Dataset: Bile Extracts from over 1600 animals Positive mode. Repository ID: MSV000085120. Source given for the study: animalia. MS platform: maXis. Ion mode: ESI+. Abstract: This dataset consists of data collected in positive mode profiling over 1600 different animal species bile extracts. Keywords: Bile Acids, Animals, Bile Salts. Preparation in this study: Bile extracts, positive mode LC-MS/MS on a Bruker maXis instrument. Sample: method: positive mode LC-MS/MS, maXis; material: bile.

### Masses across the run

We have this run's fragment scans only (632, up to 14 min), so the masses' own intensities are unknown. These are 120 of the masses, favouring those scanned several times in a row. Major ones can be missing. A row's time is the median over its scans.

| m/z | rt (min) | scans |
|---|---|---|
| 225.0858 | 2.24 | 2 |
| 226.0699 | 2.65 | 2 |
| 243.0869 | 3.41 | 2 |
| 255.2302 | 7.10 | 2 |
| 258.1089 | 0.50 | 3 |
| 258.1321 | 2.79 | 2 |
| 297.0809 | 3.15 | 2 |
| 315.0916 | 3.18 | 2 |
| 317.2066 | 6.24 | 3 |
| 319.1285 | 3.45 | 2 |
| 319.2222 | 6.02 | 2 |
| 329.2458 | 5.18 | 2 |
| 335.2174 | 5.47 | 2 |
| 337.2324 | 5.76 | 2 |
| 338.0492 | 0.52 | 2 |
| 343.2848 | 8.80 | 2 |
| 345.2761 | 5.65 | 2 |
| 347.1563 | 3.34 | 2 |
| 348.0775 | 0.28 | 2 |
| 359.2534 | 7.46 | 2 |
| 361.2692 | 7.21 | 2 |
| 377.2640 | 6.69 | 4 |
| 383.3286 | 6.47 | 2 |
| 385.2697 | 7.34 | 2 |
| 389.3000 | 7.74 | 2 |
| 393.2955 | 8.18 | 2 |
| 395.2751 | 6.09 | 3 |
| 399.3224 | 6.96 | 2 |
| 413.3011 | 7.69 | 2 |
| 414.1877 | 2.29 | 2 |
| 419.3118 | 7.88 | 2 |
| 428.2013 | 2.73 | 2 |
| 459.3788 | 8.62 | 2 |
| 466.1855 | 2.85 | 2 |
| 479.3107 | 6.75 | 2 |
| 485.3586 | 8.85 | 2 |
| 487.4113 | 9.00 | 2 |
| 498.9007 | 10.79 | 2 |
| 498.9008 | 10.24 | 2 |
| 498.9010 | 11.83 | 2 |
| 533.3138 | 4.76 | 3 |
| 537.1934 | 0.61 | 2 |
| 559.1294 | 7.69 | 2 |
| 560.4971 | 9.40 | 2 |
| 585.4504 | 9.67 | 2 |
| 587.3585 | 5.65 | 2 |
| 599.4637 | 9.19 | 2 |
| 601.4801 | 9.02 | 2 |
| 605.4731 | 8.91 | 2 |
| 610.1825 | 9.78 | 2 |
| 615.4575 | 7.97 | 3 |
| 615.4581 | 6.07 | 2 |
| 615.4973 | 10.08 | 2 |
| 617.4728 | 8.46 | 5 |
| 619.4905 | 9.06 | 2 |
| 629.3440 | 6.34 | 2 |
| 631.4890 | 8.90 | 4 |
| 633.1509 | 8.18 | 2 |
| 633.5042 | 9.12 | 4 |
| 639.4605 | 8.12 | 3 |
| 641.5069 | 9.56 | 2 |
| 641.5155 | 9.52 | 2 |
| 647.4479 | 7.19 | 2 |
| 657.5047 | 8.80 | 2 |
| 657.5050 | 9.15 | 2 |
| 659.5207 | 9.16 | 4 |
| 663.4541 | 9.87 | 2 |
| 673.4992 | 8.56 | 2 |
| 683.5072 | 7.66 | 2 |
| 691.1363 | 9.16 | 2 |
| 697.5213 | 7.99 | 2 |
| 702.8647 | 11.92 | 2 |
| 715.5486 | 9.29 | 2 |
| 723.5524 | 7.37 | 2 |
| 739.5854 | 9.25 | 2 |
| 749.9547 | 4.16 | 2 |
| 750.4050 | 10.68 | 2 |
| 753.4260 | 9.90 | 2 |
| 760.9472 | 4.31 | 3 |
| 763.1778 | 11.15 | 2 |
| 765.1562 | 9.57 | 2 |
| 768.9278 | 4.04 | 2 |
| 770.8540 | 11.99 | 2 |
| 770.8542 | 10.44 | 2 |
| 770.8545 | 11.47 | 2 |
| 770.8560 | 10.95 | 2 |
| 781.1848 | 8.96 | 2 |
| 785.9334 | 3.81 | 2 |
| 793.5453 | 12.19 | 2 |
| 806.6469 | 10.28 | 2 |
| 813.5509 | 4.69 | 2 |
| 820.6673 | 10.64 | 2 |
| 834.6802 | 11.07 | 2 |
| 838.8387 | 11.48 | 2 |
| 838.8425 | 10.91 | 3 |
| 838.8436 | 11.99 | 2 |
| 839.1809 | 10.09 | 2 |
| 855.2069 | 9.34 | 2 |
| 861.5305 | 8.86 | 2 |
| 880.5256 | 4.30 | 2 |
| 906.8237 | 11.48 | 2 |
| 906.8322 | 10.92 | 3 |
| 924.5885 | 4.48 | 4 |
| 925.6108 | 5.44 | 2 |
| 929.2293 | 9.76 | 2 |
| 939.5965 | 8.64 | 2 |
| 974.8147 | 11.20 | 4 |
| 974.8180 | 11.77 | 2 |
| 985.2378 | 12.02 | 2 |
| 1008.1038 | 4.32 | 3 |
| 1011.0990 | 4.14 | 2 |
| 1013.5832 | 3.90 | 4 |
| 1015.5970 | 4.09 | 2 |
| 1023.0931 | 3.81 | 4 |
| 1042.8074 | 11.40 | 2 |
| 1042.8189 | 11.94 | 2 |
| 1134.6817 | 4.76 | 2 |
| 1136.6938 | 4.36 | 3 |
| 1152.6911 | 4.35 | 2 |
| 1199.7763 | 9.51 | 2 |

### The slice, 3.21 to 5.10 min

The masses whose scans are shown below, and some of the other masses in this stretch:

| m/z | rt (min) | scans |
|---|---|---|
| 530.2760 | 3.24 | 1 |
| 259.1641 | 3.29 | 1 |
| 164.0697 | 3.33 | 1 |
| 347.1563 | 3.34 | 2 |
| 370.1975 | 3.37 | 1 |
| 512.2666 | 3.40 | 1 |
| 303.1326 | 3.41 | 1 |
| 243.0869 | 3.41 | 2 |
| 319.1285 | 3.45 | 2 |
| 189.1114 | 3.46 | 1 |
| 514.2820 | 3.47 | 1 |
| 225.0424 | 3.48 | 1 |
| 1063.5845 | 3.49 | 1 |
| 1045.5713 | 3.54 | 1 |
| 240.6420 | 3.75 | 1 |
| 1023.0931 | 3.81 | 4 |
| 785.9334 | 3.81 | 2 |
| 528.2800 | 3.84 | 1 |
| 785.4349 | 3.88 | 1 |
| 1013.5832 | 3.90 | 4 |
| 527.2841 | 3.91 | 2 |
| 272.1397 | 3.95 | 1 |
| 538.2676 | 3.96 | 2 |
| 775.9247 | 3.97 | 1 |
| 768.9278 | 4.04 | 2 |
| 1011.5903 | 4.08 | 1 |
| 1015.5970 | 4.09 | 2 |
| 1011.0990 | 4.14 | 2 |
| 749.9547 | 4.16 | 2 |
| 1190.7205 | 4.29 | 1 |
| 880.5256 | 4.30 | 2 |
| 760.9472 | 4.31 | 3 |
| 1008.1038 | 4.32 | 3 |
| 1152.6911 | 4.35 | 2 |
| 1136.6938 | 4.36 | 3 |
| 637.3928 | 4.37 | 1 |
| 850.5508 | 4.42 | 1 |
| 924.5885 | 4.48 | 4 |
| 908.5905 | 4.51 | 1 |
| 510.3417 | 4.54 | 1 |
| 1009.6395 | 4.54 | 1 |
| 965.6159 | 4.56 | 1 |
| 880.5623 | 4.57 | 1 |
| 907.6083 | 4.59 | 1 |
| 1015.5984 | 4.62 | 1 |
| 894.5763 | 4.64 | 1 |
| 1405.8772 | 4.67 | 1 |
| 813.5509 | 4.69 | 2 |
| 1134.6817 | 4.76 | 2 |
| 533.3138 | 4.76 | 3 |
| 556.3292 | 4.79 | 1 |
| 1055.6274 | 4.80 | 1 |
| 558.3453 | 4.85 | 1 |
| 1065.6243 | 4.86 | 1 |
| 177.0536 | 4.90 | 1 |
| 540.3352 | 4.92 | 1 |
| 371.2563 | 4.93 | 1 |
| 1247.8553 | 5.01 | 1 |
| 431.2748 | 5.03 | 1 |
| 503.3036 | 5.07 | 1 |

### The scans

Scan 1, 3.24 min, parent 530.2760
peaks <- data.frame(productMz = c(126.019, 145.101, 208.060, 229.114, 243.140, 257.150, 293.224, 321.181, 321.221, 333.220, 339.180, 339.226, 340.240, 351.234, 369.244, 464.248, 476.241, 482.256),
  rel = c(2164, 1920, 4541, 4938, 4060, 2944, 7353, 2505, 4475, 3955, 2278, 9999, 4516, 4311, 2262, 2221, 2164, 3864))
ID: Ion formula probably C26H44NO8S+.
Peak formulas, by exact mass:
  482.256 = C25H40NO6S+
  476.241 = C26H38NO5S+
  464.248 = C25H38NO5S+
  257.150 = C17H21O2+
  243.140 = C13H23O2S+
  145.101 = C11H13+

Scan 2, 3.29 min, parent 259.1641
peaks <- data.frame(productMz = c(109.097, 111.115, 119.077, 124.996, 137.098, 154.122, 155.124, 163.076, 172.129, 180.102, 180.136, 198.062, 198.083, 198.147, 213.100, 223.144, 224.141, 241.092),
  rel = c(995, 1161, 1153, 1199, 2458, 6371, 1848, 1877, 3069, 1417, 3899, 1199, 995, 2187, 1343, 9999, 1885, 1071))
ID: Ion C12H23N2O4+, likely [M+H]+ of C12H22N2O4; structure open. This scan alone may not settle the call.
Peak formulas, by exact mass:
  223.144 = C12H19N2O2+
  198.147 = C11H20NO2+
  180.136 = C11H18NO+
  180.102 = C10H14NO2+
  154.122 = C9H16NO+
  111.115 = C8H15+

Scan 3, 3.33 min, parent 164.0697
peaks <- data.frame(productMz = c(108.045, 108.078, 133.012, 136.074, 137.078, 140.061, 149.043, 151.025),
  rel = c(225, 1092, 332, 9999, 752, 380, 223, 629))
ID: Ion formula probably C9H10NO2+. This scan alone may not settle the call.
Peak formulas, by exact mass:
  136.074 = C8H10NO+

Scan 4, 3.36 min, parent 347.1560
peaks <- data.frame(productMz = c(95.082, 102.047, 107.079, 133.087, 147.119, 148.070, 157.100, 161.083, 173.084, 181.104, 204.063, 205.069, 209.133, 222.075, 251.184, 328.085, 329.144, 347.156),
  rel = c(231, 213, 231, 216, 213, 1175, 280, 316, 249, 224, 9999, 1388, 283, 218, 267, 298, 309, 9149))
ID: Ion formula probably C16H24N2NaO5+.

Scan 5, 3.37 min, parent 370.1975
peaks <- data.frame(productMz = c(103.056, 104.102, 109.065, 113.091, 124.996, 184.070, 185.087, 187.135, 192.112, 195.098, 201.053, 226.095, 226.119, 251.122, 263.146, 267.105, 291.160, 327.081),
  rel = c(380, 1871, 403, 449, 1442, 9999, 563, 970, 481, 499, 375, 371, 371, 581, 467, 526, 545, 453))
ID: Ion formula probably C15H33NO7P+.
Peak formulas, by exact mass:
  184.070 = C5H15NO4P+
  109.065 = C7H9O+

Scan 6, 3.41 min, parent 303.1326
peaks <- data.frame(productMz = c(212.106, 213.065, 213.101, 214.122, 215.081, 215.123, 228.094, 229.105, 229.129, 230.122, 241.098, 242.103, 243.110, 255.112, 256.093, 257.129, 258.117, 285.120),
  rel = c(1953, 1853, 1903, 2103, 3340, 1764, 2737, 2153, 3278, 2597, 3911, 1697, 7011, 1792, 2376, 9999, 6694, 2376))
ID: Ion C16H19N2O4+, likely [M+H]+ of C16H18N2O4; structure open.
Peak formulas, by exact mass:
  285.120 = C16H17N2O3+
  257.129 = C15H17N2O2+
  256.093 = C15H14NO3+
  255.112 = C15H15N2O2+
  243.110 = C14H15N2O2+
  241.098 = C14H13N2O2+
  215.081 = C12H11N2O2+
  214.122 = C14H16NO+
  213.101 = C13H13N2O+
  213.065 = C12H9N2O2+
  212.106 = C14H14NO+

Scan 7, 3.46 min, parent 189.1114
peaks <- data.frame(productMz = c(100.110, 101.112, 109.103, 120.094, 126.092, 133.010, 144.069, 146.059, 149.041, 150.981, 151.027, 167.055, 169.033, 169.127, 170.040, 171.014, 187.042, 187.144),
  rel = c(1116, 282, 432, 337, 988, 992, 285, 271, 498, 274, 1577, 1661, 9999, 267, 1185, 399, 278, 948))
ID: By mass alone: 126.092 C7H12NO+, 100.110 C6H14N+. Formula: undetermined. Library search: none.

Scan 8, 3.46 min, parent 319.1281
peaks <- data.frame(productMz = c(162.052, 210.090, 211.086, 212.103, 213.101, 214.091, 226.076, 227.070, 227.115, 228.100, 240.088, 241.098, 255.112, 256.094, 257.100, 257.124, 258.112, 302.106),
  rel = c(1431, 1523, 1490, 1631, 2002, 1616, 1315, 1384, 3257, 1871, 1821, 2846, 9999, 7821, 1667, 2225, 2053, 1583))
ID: Ion C16H19N2O5+, likely [M+H]+ of C16H18N2O5; structure open.
Peak formulas, by exact mass:
  258.112 = C15H16NO3+
  256.094 = C15H14NO3+
  255.112 = C15H15N2O2+
  228.100 = C14H14NO2+
  227.115 = C14H15N2O+
  227.070 = C14H11O3+
  213.101 = C13H13N2O+
  211.086 = C13H11N2O+
  210.090 = C14H12NO+

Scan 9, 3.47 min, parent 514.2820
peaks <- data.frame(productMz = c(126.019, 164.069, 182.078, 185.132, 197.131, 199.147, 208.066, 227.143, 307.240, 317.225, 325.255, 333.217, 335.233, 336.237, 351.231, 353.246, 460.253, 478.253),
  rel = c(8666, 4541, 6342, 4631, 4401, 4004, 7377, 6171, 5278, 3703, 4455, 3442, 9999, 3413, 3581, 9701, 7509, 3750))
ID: Tentatively CC(CCC(=O)NCCS(=O)(=O)O)C1CCC2C3C(O)CC4CC(=O)CCC4(C)C3CC(O)C12C or a related isomer (C26H43NO7S, [M+H]+).
Peak formulas, by exact mass:
  460.253 = C26H38NO4S+
  335.233 = C24H31O+
  333.217 = C24H29O+
  325.255 = C20H37OS+
  199.147 = C15H19+
  197.131 = C15H17+
  185.132 = C14H17+
  182.078 = C9H12NO3+
  164.069 = C9H10NO2+
  126.019 = C5H4NO3+

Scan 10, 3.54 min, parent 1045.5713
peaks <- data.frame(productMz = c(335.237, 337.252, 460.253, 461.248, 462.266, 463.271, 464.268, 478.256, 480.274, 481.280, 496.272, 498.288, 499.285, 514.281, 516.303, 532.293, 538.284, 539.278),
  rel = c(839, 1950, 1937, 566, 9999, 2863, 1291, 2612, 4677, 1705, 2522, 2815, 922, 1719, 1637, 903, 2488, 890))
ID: Ion formula probably C52H89N2O15S2+. Another ion of the same compound would help confirm this.

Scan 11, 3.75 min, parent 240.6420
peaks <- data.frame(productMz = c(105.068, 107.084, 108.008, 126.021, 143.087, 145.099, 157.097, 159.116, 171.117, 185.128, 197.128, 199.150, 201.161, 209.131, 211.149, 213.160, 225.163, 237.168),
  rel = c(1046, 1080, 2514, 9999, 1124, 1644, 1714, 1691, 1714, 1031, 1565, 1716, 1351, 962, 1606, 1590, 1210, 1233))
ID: Formula: undetermined. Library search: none.

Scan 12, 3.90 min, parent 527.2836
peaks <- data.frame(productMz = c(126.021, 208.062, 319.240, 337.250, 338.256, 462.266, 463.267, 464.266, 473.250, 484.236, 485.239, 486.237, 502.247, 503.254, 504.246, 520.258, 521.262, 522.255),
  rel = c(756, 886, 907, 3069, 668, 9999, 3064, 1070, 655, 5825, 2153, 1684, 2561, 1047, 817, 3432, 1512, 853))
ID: Ion formula probably C27H43O10+. This scan alone may not settle the call.

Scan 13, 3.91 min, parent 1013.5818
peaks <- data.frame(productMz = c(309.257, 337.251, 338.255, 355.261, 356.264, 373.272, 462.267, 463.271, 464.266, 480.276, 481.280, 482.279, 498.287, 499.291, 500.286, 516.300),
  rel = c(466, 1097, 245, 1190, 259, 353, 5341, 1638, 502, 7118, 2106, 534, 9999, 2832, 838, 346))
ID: Ion formula probably C52H89N2O13S2+. Another ion of the same compound would help confirm this.

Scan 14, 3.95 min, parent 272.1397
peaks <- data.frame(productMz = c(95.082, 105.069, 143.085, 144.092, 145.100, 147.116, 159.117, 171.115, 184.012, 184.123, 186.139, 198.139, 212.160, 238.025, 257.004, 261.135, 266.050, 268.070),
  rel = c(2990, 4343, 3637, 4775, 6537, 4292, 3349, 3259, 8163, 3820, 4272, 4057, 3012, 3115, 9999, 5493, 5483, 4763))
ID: Ion formula probably C15H18N3O2+. This scan alone may not settle the call. Some main peaks are unassigned, so the spectrum may be mixed.

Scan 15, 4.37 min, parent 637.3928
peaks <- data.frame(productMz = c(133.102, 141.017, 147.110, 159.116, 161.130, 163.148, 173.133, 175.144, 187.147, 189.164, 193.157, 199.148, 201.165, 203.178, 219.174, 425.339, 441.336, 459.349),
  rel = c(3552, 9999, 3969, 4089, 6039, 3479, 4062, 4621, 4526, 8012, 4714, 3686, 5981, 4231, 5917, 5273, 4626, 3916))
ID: Ion formula probably C35H57O10+.
Peak formulas, by exact mass:
  441.336 = C29H45O3+
  425.339 = C29H45O2+
  219.174 = C15H23O+
  203.178 = C15H23+
  199.148 = C15H19+
  193.157 = C13H21O+
  189.164 = C14H21+
  187.147 = C14H19+
  163.148 = C12H19+
  161.130 = C12H17+
  159.116 = C12H15+
  141.017 = C6H5O4+

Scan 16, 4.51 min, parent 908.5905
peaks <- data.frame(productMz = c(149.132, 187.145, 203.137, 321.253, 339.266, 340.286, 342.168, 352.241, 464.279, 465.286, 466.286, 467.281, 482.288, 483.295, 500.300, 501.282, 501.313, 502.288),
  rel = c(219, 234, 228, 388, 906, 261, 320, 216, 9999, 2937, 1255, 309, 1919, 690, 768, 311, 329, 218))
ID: Ion formula probably C52H82N3O10+. Another ion of the same compound would help confirm this.
Peak formulas, by exact mass:
  339.266 = C24H35O+

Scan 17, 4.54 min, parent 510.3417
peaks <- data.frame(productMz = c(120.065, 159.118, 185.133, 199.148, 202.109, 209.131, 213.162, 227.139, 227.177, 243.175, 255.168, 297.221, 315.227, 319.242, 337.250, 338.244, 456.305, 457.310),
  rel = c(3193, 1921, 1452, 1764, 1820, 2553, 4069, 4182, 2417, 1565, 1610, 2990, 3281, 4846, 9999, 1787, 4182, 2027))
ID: Composition C28H48NO7+; not identified further.

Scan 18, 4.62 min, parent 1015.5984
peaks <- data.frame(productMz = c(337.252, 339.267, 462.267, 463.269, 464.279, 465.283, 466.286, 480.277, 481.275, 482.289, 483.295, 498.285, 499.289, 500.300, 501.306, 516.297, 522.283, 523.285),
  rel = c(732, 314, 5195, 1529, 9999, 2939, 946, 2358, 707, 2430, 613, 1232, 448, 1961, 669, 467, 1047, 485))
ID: Ion formula probably C54H88NaO16+. Another ion of the same compound would help confirm this.

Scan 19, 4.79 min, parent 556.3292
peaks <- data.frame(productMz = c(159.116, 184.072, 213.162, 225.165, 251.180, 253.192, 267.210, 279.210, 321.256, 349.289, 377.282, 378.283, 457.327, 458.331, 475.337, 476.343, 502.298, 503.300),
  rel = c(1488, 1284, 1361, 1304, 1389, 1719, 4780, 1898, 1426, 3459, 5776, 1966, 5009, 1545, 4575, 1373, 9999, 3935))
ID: Ion C29H50NO7S+, likely [M+H]+ of C29H49NO7S; structure open. Likely class: Steroids and steroid derivatives.
Peak formulas, by exact mass:
  502.298 = C29H44NO4S+
  475.337 = C29H47O5+
  321.256 = C21H37S+
  253.192 = C19H25+
  225.165 = C14H25S+
  213.162 = C16H21+
  159.116 = C12H15+
Possible structures for C29H49NO7S [M+H]+ (probability):
  CC(=CCCC(C)C1CCC2C3C(O)CC4CC(O)CCC4(C)C3CC(O)C12C)C(=O)NCCS(=O)(=O)O (in silico), p=12%
  none of these, p=88%

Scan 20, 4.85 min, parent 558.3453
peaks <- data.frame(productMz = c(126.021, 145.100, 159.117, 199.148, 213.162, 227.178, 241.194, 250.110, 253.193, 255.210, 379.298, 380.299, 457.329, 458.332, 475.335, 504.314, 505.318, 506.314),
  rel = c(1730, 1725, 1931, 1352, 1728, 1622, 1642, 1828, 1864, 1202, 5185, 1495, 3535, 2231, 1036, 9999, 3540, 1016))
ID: Tentatively CC(CCCC(C)C1CCC2C3C(O)CC4CC(O)CCC4(C)C3CC(O)C12C)C(=O)NCCS(=O)(=O)O or a related isomer (C29H51NO7S, [M+H]+).
Peak formulas, by exact mass:
  506.314 = C25H48NO7S+
  504.314 = C29H46NO4S+
  475.335 = C29H47O5+
  255.210 = C19H27+
  253.193 = C19H25+
  250.110 = C10H20NO4S+
  241.194 = C18H25+
  227.178 = C17H23+
  213.162 = C16H21+
  199.148 = C15H19+
  159.117 = C12H15+
  145.100 = C11H13+
  126.021 = C2H8NO3S+
Possible structures for C29H51NO7S [M+H]+ (probability):
  CC(CCCC(C)C1CCC2C3C(O)CC4CC(O)CCC4(C)C3CC(O)C12C)C(=O)NCCS(=O)(=O)O, p=39%
  none of these, p=61%

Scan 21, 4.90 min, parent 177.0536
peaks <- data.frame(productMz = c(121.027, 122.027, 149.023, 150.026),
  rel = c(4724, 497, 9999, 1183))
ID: [M+H-H2O]+ of C10H10O4; best candidate, uncertain: Monoethyl phthalate, CCOC(=O)c1ccccc1C(=O)O. Likely class: Benzene and substituted derivatives.
Peak formulas, by exact mass:
  149.023 = C8H5O3+
  121.027 = C7H5O2+
Possible structures for C10H10O4 [M+H-H2O]+ (probability):
  Monoethyl phthalate, CCOC(=O)c1ccccc1C(=O)O, p=60%
  none of these, p=40%

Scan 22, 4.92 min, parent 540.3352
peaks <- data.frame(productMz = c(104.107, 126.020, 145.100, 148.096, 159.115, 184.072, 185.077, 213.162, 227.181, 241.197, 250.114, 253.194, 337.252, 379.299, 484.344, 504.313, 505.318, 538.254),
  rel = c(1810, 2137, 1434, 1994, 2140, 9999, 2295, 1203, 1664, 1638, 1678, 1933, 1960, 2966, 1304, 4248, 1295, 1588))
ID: Neutral losses: 2 H2O to 504.313. By mass alone: 148.096 C6H14NO3+, 104.107 C5H14NO+. Formula: undetermined. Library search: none.

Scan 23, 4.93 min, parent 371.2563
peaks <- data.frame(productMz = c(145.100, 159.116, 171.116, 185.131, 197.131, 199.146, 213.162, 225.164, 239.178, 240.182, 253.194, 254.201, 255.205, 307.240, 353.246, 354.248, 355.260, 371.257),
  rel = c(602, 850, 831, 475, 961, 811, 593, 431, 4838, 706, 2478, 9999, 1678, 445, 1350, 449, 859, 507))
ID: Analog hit: a known compound | CC(CCC(=O)O)C1C(O)CC2C3C(O)CC4CC(O)CCC4(C)C3CCC21C | [M+H-2H2O]+ | delta -2.0157 | -H2. That gives C24H35O3+. The scaffold is a hypothesis.
Peak formulas, by exact mass:
  371.257 = precursor
  353.246 = C24H33O2+
  253.194 = C19H25+
  239.178 = C18H23+
  225.164 = C17H21+
  213.162 = C16H21+
  199.146 = C15H19+
  197.131 = C15H17+
  185.131 = C14H17+
  171.116 = C13H15+
  159.116 = C12H15+
  145.100 = C11H13+

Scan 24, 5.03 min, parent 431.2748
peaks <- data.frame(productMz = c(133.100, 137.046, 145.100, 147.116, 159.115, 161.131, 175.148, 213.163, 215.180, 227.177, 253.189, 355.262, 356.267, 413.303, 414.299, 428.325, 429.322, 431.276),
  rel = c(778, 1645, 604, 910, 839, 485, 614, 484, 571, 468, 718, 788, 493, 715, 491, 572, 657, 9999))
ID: Ion formula probably C24H40NaO5+.
Peak formulas, by exact mass:
  355.262 = C24H35O2+
  215.180 = C16H23+
  213.163 = C16H21+
  175.148 = C13H19+
  161.131 = C12H17+
  147.116 = C11H15+
  145.100 = C11H13+
  133.100 = C10H13+

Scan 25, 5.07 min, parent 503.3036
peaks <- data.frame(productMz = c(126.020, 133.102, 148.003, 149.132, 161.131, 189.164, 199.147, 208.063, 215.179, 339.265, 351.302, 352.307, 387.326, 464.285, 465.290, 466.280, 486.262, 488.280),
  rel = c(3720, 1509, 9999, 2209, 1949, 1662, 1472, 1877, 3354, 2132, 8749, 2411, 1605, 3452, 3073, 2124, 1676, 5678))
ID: Ion formula probably C26H47O7S+.
Peak formulas, by exact mass:
  387.326 = C23H47O2S+
  351.302 = C23H43S+
  339.265 = C24H35O+
  215.179 = C16H23+
  199.147 = C15H19+
  161.131 = C12H17+
  149.132 = C11H17+
  133.102 = C7H17S+
Possible structures for C26H46O7S [M+H]+ (probability):
  CCC1C(O)C2C3CCC(C(C)CCCOS(=O)(=O)O)C3(C)CC(O)C2C2(C)CCC(O)CC12, p=40%
  CCC1C(O)C2C3CCC(C(C)CC(C)(O)OS(=O)(=O)O)C3(C)CCC2C2(C)CCC(O)CC12, p=5%
  none of these, p=55%

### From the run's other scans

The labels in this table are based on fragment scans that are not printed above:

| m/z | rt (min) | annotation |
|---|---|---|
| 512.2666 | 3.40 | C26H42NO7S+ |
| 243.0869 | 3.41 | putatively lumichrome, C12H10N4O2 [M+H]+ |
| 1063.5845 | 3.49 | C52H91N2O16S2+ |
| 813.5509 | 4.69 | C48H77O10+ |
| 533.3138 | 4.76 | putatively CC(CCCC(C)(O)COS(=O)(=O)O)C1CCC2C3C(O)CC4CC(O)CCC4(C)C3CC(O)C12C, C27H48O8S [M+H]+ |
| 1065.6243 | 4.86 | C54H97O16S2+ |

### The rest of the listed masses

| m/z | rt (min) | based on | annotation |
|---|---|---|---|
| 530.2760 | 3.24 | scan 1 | tentatively C26H44NO8S+ |
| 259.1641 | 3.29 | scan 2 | probably C12H22N2O4 [M+H]+ |
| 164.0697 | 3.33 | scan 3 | tentatively C9H10NO2+ |
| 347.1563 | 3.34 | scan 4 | tentatively C16H24N2NaO5+ |
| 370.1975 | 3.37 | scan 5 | tentatively C15H33NO7P+ |
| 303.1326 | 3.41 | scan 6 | probably C16H18N2O4 [M+H]+ |
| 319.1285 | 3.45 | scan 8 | probably C16H18N2O5 [M+H]+ |
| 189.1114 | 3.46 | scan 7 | unassigned |
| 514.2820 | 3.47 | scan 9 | tentatively CC(CCC(=O)NCCS(=O)(=O)O)C1CCC2C3C(O)CC4CC(=O)CCC4(C)C3CC(O)C12C or an isomer, C26H43NO7S [M+H]+ |
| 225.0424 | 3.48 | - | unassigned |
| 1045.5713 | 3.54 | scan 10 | tentatively C52H89N2O15S2+ |
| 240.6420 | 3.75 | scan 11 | unassigned |
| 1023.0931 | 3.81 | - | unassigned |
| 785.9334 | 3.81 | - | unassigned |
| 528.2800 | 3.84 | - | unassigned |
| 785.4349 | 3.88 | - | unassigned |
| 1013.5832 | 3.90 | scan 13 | tentatively C52H89N2O13S2+ |
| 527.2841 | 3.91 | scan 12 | tentatively C27H43O10+ |
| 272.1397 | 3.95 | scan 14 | tentatively C15H18N3O2+ (the spectrum may be mixed) |
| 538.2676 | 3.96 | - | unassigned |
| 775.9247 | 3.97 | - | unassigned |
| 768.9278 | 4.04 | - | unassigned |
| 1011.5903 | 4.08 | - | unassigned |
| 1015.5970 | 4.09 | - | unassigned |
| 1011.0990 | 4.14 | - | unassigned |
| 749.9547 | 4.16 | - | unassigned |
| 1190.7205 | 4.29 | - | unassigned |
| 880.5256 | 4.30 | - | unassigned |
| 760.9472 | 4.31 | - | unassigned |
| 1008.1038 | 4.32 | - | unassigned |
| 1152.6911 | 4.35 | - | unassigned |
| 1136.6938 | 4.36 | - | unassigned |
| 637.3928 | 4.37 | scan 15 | tentatively C35H57O10+ |
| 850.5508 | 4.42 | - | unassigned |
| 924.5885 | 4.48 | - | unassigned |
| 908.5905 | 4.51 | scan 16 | tentatively C52H82N3O10+ |
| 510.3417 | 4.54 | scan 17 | probably C28H48NO7+ |
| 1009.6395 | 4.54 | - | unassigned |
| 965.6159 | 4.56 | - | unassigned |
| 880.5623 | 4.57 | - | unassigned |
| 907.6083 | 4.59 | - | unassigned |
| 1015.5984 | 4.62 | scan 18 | tentatively C54H88NaO16+ |
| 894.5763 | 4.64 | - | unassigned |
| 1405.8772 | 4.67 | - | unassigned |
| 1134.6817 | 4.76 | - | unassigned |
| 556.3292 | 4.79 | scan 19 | probably C29H49NO7S [M+H]+ |
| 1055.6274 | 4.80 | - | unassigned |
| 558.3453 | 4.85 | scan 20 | tentatively CC(CCCC(C)C1CCC2C3C(O)CC4CC(O)CCC4(C)C3CC(O)C12C)C(=O)NCCS(=O)(=O)O or an isomer, C29H51NO7S [M+H]+ |
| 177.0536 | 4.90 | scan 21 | tentatively Monoethyl phthalate, C10H10O4 [M+H-H2O]+, usually a lab contaminant |
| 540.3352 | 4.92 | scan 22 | unassigned |
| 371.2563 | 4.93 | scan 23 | C24H35O3+ |
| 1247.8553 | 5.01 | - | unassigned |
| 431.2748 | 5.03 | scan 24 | tentatively C24H40NaO5+ |
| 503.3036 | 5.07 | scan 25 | tentatively C26H47O7S+ |